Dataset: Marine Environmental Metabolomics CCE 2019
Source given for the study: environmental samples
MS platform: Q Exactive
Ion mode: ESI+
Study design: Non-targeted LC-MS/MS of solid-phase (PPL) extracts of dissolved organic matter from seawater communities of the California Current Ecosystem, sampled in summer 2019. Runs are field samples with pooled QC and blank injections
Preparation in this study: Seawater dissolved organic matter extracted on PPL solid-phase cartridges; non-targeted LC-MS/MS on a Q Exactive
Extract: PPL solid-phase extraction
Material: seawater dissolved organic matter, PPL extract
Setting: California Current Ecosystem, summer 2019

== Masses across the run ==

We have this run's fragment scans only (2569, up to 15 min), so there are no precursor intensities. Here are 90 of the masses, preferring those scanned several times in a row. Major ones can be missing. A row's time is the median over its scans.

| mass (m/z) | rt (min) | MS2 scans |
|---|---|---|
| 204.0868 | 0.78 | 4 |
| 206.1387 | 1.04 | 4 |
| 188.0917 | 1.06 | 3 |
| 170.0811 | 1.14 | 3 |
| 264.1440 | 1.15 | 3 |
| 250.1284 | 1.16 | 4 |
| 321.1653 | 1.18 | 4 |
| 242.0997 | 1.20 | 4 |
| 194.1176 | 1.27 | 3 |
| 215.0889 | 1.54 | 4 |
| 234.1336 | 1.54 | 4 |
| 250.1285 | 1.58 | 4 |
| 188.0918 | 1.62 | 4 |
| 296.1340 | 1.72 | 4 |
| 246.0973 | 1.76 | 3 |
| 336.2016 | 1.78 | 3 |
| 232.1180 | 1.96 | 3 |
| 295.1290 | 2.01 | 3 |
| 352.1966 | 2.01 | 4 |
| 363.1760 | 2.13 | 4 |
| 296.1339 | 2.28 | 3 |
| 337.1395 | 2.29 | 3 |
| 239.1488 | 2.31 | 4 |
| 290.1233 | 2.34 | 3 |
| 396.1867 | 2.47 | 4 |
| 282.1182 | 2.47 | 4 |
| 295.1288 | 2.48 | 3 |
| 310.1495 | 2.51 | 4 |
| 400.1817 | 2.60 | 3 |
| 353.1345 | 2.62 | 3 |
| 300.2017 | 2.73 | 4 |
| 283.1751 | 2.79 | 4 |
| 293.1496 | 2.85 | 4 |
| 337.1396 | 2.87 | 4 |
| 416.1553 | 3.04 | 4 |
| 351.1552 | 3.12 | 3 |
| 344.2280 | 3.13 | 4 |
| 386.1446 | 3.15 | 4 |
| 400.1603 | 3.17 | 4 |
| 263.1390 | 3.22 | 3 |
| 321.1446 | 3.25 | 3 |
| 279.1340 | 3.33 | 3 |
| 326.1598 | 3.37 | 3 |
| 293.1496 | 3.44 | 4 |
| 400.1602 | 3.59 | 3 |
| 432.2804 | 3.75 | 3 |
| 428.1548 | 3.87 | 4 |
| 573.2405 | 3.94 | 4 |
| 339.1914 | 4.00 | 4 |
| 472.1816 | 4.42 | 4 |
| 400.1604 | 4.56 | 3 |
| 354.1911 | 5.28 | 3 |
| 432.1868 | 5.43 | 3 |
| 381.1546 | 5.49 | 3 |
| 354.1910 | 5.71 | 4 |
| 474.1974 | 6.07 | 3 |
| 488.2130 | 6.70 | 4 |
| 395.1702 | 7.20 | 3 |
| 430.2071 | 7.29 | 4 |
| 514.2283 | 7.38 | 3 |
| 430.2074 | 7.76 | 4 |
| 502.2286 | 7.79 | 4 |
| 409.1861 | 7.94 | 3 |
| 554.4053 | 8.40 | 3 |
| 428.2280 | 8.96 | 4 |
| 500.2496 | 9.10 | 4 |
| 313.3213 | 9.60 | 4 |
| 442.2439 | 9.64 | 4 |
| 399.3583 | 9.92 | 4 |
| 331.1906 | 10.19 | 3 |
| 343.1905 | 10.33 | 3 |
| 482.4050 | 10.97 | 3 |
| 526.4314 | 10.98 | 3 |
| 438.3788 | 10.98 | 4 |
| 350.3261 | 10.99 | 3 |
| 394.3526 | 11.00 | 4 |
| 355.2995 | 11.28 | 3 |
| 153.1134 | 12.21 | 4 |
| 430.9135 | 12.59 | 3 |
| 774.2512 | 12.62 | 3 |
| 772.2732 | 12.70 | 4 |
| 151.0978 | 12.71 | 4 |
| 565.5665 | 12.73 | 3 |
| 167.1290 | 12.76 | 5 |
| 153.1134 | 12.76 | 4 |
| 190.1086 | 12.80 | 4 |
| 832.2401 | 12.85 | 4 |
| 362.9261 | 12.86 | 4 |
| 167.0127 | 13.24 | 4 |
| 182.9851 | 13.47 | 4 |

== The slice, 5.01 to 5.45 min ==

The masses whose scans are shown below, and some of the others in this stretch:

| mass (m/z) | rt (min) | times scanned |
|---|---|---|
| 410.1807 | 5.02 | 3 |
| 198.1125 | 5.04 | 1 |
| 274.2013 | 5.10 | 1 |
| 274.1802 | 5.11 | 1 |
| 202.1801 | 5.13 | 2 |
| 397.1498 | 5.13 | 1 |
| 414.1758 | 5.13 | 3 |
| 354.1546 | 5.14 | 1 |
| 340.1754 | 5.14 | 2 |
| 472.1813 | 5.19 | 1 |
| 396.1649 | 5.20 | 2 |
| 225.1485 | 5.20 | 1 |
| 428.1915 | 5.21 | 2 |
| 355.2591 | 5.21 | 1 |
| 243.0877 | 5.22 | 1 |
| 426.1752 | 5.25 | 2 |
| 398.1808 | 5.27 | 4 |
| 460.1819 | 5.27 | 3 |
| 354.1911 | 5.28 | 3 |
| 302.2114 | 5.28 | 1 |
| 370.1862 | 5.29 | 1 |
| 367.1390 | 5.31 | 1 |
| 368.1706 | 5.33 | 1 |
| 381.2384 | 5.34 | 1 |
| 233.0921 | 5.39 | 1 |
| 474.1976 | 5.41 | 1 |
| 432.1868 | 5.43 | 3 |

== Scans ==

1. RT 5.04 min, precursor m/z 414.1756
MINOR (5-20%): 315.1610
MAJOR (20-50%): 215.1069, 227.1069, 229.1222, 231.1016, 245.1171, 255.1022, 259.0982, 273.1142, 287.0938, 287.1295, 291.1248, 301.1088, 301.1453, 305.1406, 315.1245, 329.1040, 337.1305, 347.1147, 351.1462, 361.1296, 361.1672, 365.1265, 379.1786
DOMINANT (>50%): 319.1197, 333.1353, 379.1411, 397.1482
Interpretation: C19H28NO9+; most likely C19H24O9 as [M+NH4]+. No structure assigned.
Peak assignments: 215.1069 C14H15O2+; 227.1069 C15H15O2+; 229.1222 C15H17O2+; 231.1016 C14H15O3+; 245.1171 C15H17O3+; 255.1022 C16H15O3+; 273.1142 C16H17O4+; 287.1295 C17H19O4+; 291.1248 C16H19O5+; 301.1088 C17H17O5+; 301.1453 C18H21O4+; 305.1406 C17H21O5+; 315.1245 C18H19O5+; 319.1197 C17H19O6+; 329.1040 C18H17O6+; 333.1353 C18H21O6+; 337.1305 C17H21O7+; 347.1147 C18H19O7+; 351.1462 C18H23O7+; 361.1296 C19H21O7+; 379.1411 C19H23O8+

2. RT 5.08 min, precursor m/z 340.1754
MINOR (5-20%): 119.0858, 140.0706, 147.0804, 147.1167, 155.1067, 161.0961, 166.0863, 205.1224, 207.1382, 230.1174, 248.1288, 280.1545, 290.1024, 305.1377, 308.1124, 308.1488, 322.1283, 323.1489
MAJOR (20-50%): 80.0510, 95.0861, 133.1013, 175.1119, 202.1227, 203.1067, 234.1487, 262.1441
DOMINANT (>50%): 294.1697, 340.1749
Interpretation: The ion is C17H26NO6+. Class: Carboxylic acids and derivatives.
Peak assignments: 95.0861 C7H11+; 119.0858 C9H11+; 133.1013 C10H13+; 140.0706 C7H10NO2+; 147.0804 C10H11O+; 147.1167 C11H15+; 155.1067 C9H15O2+; 161.0961 C11H13O+; 166.0863 C9H12NO2+; 175.1119 C12H15O+; 202.1227 C13H16NO+; 203.1067 C13H15O2+; 205.1224 C13H17O2+; 207.1382 C13H19O2+; 230.1174 C14H16NO2+; 234.1487 C14H20NO2+; 248.1288 C14H18NO3+; 262.1441 C15H20NO3+; 280.1545 C15H22NO4+; 294.1697 C16H24NO4+; 323.1489 C17H23O6+; 340.1749 C17H26NO6+ precursor

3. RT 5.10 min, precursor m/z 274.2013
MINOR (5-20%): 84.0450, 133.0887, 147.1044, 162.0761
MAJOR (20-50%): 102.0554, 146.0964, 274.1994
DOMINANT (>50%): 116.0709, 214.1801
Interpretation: The ion is C14H28NO4+.
Peak assignments: 84.0450 C4H6NO+; 102.0554 C4H8NO2+; 116.0709 C5H10NO2+; 146.0964 C10H12N+; 162.0761 C6H12NO4+; 214.1801 C12H24NO2+; 274.1994 C14H28NO4+ precursor

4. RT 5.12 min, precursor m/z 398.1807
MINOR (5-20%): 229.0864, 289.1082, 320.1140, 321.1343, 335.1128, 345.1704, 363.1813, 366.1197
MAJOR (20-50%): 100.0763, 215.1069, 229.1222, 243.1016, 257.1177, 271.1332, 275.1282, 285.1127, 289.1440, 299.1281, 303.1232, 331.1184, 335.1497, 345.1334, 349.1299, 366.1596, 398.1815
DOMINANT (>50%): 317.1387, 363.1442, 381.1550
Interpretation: The ion is C19H28NO8+.
Peak assignments: 215.1069 C14H15O2+; 229.1222 C15H17O2+; 257.1177 C16H17O3+; 271.1332 C17H19O3+; 275.1282 C16H19O4+; 285.1127 C17H17O4+; 289.1082 C16H17O5+; 289.1440 C17H21O4+; 299.1281 C18H19O4+; 303.1232 C17H19O5+; 317.1387 C18H21O5+; 320.1140 C16H18NO6+; 321.1343 C17H21O6+; 331.1184 C18H19O6+; 335.1128 C17H19O7+; 335.1497 C18H23O6+; 345.1334 C19H21O6+; 349.1299 C18H21O7+; 363.1442 C19H23O7+; 381.1550 C19H25O8+; 398.1815 C19H28NO8+ precursor

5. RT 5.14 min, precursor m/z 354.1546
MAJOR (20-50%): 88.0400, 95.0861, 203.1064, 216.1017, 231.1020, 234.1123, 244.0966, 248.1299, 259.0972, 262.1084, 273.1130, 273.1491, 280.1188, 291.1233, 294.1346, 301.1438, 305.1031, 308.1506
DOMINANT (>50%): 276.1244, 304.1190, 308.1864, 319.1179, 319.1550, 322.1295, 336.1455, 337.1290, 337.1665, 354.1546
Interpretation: The ion is C17H24NO7+.
Peak assignments: 88.0400 C3H6NO2+; 95.0861 C7H11+; 203.1064 C13H15O2+; 216.1017 C13H14NO2+; 231.1020 C14H15O3+; 234.1123 C13H16NO3+; 244.0966 C14H14NO3+; 248.1299 C14H18NO3+; 259.0972 C15H15O4+; 262.1084 C14H16NO4+; 273.1130 C16H17O4+; 276.1244 C15H18NO4+; 280.1188 C14H18NO5+; 291.1233 C16H19O5+; 294.1346 C15H20NO5+; 304.1190 C16H18NO5+; 305.1031 C16H17O6+; 308.1506 C16H22NO5+; 319.1179 C17H19O6+; 322.1295 C16H20NO6+; 336.1455 C17H22NO6+; 337.1290 C17H21O7+; 354.1546 C17H24NO7+ precursor

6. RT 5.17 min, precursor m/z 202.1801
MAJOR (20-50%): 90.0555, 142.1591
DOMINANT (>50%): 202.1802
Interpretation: The ion is C11H24NO2+.
Peak assignments: 90.0555 C3H8NO2+; 142.1591 C9H20N+; 202.1802 C11H24NO2+ precursor

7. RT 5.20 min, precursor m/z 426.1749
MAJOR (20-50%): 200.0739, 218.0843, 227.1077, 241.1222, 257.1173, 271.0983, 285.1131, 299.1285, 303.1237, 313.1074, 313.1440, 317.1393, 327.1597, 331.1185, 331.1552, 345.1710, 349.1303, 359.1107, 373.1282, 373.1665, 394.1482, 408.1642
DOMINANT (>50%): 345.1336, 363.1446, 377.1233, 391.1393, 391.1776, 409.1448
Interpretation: The ion is C20H28NO9+.
Peak assignments: 227.1077 C15H15O2+; 241.1222 C16H17O2+; 257.1173 C16H17O3+; 285.1131 C17H17O4+; 299.1285 C18H19O4+; 303.1237 C17H19O5+; 313.1074 C18H17O5+; 313.1440 C19H21O4+; 317.1393 C18H21O5+; 331.1185 C18H19O6+; 331.1552 C19H23O5+; 345.1336 C19H21O6+; 349.1303 C18H21O7+; 363.1446 C19H23O7+; 373.1282 C20H21O7+; 377.1233 C19H21O8+; 391.1393 C20H23O8+

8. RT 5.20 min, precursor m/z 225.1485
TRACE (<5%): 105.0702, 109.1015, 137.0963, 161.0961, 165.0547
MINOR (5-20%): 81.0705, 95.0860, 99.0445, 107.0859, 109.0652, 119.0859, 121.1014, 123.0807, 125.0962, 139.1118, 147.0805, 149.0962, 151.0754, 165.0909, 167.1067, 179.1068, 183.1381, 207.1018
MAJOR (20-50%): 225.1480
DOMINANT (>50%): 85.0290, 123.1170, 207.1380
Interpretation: The ion is C13H21O3+.
Peak assignments: 81.0705 C6H9+; 85.0290 C4H5O2+; 95.0860 C7H11+; 99.0445 C5H7O2+; 105.0702 C8H9+; 107.0859 C8H11+; 109.0652 C7H9O+; 109.1015 C8H13+; 119.0859 C9H11+; 121.1014 C9H13+; 123.0807 C8H11O+; 123.1170 C9H15+; 125.0962 C8H13O+; 137.0963 C9H13O+; 139.1118 C9H15O+; 147.0805 C10H11O+; 149.0962 C10H13O+; 151.0754 C9H11O2+; 161.0961 C11H13O+; 165.0909 C10H13O2+; 167.1067 C10H15O2+; 179.1068 C11H15O2+; 183.1381 C11H19O2+; 207.1380 C13H19O2+; 225.1480 C13H21O3+ precursor

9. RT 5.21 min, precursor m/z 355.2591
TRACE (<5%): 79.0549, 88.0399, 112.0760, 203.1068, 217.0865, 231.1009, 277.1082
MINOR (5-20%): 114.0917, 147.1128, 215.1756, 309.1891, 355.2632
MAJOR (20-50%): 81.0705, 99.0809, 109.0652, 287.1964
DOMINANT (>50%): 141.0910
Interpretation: C19H35N2O4+; most likely C19H34N2O4 as [M+H]+. No structure assigned.
Peak assignments: 79.0549 C6H7+; 81.0705 C6H9+; 88.0399 C3H6NO2+; 99.0809 C6H11O+; 109.0652 C7H9O+; 112.0760 C6H10NO+; 114.0917 C6H12NO+; 141.0910 C8H13O2+; 147.1128 C6H15N2O2+; 215.1756 C11H23N2O2+; 287.1964 C14H27N2O4+; 355.2632 C19H35N2O4+ precursor

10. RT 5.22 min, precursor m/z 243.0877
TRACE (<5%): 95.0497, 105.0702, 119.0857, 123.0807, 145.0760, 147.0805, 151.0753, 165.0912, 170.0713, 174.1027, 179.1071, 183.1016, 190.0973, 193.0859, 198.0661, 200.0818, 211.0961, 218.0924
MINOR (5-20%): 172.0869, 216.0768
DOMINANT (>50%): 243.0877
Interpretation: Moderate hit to lumichrome, Cc1cc2nc3nc(O)nc(O)c3nc2cc1C; C12H10N4O2 as [M+H]+. The formula is firmer than the structure.
Peak assignments: 172.0869 C10H10N3+; 198.0661 C11H8N3O+; 200.0818 C11H10N3O+; 216.0768 C11H10N3O2+; 243.0877 C12H11N4O2+ precursor

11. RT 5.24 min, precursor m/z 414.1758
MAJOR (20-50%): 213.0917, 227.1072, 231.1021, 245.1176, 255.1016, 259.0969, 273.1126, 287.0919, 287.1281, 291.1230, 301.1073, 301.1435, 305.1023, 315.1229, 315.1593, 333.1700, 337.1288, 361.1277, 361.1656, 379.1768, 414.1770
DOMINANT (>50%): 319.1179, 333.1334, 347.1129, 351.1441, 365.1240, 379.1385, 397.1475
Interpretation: C19H28NO9+; most likely C19H24O9 as [M+NH4]+. No structure assigned.
Peak assignments: 213.0917 C14H13O2+; 227.1072 C15H15O2+; 231.1021 C14H15O3+; 245.1176 C15H17O3+; 255.1016 C16H15O3+; 273.1126 C16H17O4+; 287.0919 C16H15O5+; 287.1281 C17H19O4+; 291.1230 C16H19O5+; 301.1073 C17H17O5+; 301.1435 C18H21O4+; 305.1023 C16H17O6+; 315.1229 C18H19O5+; 319.1179 C17H19O6+; 333.1334 C18H21O6+; 337.1288 C17H21O7+; 347.1129 C18H19O7+; 351.1441 C18H23O7+; 361.1277 C19H21O7+; 365.1240 C18H21O8+; 379.1385 C19H23O8+; 414.1770 C19H28NO9+ precursor

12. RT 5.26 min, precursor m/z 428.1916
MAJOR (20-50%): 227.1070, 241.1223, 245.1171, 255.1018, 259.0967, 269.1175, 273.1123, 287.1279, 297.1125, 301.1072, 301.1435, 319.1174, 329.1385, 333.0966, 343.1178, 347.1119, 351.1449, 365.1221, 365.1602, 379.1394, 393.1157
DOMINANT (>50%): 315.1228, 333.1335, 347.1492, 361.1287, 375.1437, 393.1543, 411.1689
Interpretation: C20H30NO9+; most likely C20H26O9 as [M+NH4]+. No structure assigned.
Peak assignments: 227.1070 C15H15O2+; 245.1171 C15H17O3+; 269.1175 C17H17O3+; 287.1279 C17H19O4+; 297.1125 C18H17O4+; 301.1072 C17H17O5+; 301.1435 C18H21O4+; 315.1228 C18H19O5+; 319.1174 C17H19O6+; 329.1385 C19H21O5+; 333.0966 C17H17O7+; 333.1335 C18H21O6+; 343.1178 C19H19O6+; 347.1492 C19H23O6+; 351.1449 C18H23O7+; 361.1287 C19H21O7+; 365.1602 C19H25O7+; 375.1437 C20H23O7+; 379.1394 C19H23O8+; 393.1543 C20H25O8+

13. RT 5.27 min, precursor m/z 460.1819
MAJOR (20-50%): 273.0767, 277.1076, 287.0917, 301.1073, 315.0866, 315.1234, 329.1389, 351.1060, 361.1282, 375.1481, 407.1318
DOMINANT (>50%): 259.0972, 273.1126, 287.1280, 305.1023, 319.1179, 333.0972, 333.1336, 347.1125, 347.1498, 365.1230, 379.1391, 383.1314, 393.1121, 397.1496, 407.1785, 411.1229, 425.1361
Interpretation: The ion is C20H30NO11+.
Peak assignments: 277.1076 C15H17O5+; 287.1280 C17H19O4+; 301.1073 C17H17O5+; 315.0866 C17H15O6+; 315.1234 C18H19O5+; 319.1179 C17H19O6+; 329.1389 C19H21O5+; 333.0972 C17H17O7+; 333.1336 C18H21O6+; 347.1125 C18H19O7+; 347.1498 C19H23O6+; 361.1282 C19H21O7+; 365.1230 C18H21O8+; 379.1391 C19H23O8+; 397.1496 C19H25O9+; 407.1785 C17H29NO10+•

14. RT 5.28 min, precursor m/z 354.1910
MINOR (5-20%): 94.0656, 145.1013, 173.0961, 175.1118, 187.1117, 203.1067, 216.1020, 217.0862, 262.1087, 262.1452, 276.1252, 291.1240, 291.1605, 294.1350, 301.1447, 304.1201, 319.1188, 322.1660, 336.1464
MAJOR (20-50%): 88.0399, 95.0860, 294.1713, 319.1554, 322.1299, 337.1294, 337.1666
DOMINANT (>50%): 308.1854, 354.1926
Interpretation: The ion is C18H28NO6+.
Peak assignments: 88.0399 C3H6NO2+; 94.0656 C6H8N+; 95.0860 C7H11+; 145.1013 C11H13+; 173.0961 C12H13O+; 175.1118 C12H15O+; 187.1117 C13H15O+; 203.1067 C13H15O2+; 262.1452 C15H20NO3+; 291.1240 C16H19O5+; 291.1605 C17H23O4+; 294.1350 C15H20NO5+; 294.1713 C16H24NO4+; 301.1447 C18H21O4+; 308.1854 C17H26NO4+; 319.1554 C18H23O5+; 322.1660 C17H24NO5+; 337.1666 C18H25O6+; 354.1926 C18H28NO6+ precursor

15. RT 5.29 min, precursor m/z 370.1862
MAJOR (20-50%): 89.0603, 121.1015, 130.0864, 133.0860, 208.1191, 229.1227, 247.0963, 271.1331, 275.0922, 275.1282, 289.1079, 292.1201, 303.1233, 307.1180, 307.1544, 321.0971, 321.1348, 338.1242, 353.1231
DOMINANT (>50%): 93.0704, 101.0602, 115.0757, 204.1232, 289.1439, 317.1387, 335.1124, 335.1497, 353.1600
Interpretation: The ion is C18H28NO7+.
Peak assignments: 89.0603 C4H9O2+; 93.0704 C7H9+; 101.0602 C5H9O2+; 115.0757 C6H11O2+; 121.1015 C9H13+; 133.0860 C6H13O3+; 204.1232 C9H18NO4+; 208.1191 C8H18NO5+; 229.1227 C15H17O2+; 271.1331 C17H19O3+; 275.0922 C15H15O5+; 275.1282 C16H19O4+; 289.1079 C16H17O5+; 289.1439 C17H21O4+; 292.1201 C15H18NO5+; 303.1233 C17H19O5+; 307.1180 C16H19O6+; 307.1544 C17H23O5+; 317.1387 C18H21O5+; 321.1348 C17H21O6+; 335.1497 C18H23O6+; 353.1600 C18H25O7+

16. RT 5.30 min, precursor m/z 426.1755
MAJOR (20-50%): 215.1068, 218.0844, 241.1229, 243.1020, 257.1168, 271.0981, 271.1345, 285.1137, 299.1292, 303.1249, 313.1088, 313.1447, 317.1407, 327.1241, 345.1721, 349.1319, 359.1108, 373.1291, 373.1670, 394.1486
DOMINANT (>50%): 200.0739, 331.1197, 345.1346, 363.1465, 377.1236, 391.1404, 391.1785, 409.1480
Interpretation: C20H28NO9+; most likely C20H24O9 as [M+NH4]+. No structure assigned.
Peak assignments: 215.1068 C14H15O2+; 241.1229 C16H17O2+; 243.1020 C15H15O3+; 271.1345 C17H19O3+; 285.1137 C17H17O4+; 299.1292 C18H19O4+; 303.1249 C17H19O5+; 313.1088 C18H17O5+; 313.1447 C19H21O4+; 317.1407 C18H21O5+; 327.1241 C19H19O5+; 331.1197 C18H19O6+; 345.1346 C19H21O6+; 363.1465 C19H23O7+; 373.1291 C20H21O7+; 377.1236 C19H21O8+; 391.1404 C20H23O8+

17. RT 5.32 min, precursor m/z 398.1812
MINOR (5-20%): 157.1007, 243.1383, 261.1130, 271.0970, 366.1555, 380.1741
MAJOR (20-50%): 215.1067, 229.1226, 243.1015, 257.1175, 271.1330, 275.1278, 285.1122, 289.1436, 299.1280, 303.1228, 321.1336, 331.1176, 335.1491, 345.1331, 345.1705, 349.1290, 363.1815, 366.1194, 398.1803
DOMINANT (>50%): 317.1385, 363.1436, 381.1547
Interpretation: The ion is C19H28NO8+.
Peak assignments: 157.1007 C12H13+; 215.1067 C14H15O2+; 229.1226 C15H17O2+; 243.1383 C16H19O2+; 257.1175 C16H17O3+; 261.1130 C15H17O4+; 271.0970 C16H15O4+; 271.1330 C17H19O3+; 275.1278 C16H19O4+; 285.1122 C17H17O4+; 289.1436 C17H21O4+; 299.1280 C18H19O4+; 303.1228 C17H19O5+; 317.1385 C18H21O5+; 321.1336 C17H21O6+; 331.1176 C18H19O6+; 335.1491 C18H23O6+; 345.1331 C19H21O6+; 349.1290 C18H21O7+; 363.1436 C19H23O7+; 366.1555 C18H24NO7+; 381.1547 C19H25O8+; 398.1803 C19H28NO8+ precursor

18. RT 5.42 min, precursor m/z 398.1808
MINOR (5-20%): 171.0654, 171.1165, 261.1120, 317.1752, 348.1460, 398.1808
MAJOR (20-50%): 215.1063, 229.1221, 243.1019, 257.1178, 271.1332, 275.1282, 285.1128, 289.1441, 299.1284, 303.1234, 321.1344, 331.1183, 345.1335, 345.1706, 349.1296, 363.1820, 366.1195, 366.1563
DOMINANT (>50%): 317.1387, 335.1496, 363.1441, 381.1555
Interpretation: The ion is C19H28NO8+.
Peak assignments: 171.0654 C8H11O4+; 171.1165 C13H15+; 229.1221 C15H17O2+; 257.1178 C16H17O3+; 261.1120 C15H17O4+; 271.1332 C17H19O3+; 275.1282 C16H19O4+; 285.1128 C17H17O4+; 289.1441 C17H21O4+; 299.1284 C18H19O4+; 303.1234 C17H19O5+; 317.1387 C18H21O5+; 321.1344 C17H21O6+; 331.1183 C18H19O6+; 335.1496 C18H23O6+; 345.1335 C19H21O6+; 348.1460 C18H22NO6+; 349.1296 C18H21O7+; 363.1441 C19H23O7+; 366.1563 C18H24NO7+; 381.1555 C19H25O8+; 398.1808 C19H28NO8+ precursor

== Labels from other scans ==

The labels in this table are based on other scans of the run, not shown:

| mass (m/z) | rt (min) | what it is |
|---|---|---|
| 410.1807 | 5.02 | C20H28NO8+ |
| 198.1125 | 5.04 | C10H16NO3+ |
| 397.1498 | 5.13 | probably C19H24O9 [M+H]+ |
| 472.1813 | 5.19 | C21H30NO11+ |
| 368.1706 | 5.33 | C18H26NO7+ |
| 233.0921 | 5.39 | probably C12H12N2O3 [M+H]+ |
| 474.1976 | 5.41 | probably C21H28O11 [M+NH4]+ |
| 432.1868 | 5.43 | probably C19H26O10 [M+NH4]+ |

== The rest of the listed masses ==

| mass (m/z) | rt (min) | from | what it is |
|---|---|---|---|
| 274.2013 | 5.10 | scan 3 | C14H28NO4+ |
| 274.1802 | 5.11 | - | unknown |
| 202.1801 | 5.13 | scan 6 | C11H24NO2+ |
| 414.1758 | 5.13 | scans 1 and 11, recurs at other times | probably C19H24O9 [M+NH4]+ (perhaps background, or a peak's tail) |
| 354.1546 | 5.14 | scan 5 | C17H24NO7+ |
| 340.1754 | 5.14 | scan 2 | C17H26NO6+ |
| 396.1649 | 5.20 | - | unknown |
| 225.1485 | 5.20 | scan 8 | C13H21O3+ |
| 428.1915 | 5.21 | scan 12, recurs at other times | probably C20H26O9 [M+NH4]+ (perhaps background, or a peak's tail) |
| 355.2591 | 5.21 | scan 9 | probably C19H34N2O4 [M+H]+ |
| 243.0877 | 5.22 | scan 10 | tentatively lumichrome or an isomer, C12H10N4O2 [M+H]+ |
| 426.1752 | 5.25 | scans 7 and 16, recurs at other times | probably C20H24O9 [M+NH4]+ (perhaps background, or a peak's tail) |
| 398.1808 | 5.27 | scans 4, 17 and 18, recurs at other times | C19H28NO8+ (perhaps background, or a peak's tail) |
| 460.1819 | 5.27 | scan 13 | C20H30NO11+ |
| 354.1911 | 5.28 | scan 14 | C18H28NO6+ |
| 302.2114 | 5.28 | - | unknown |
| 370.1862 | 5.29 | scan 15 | C18H28NO7+ |
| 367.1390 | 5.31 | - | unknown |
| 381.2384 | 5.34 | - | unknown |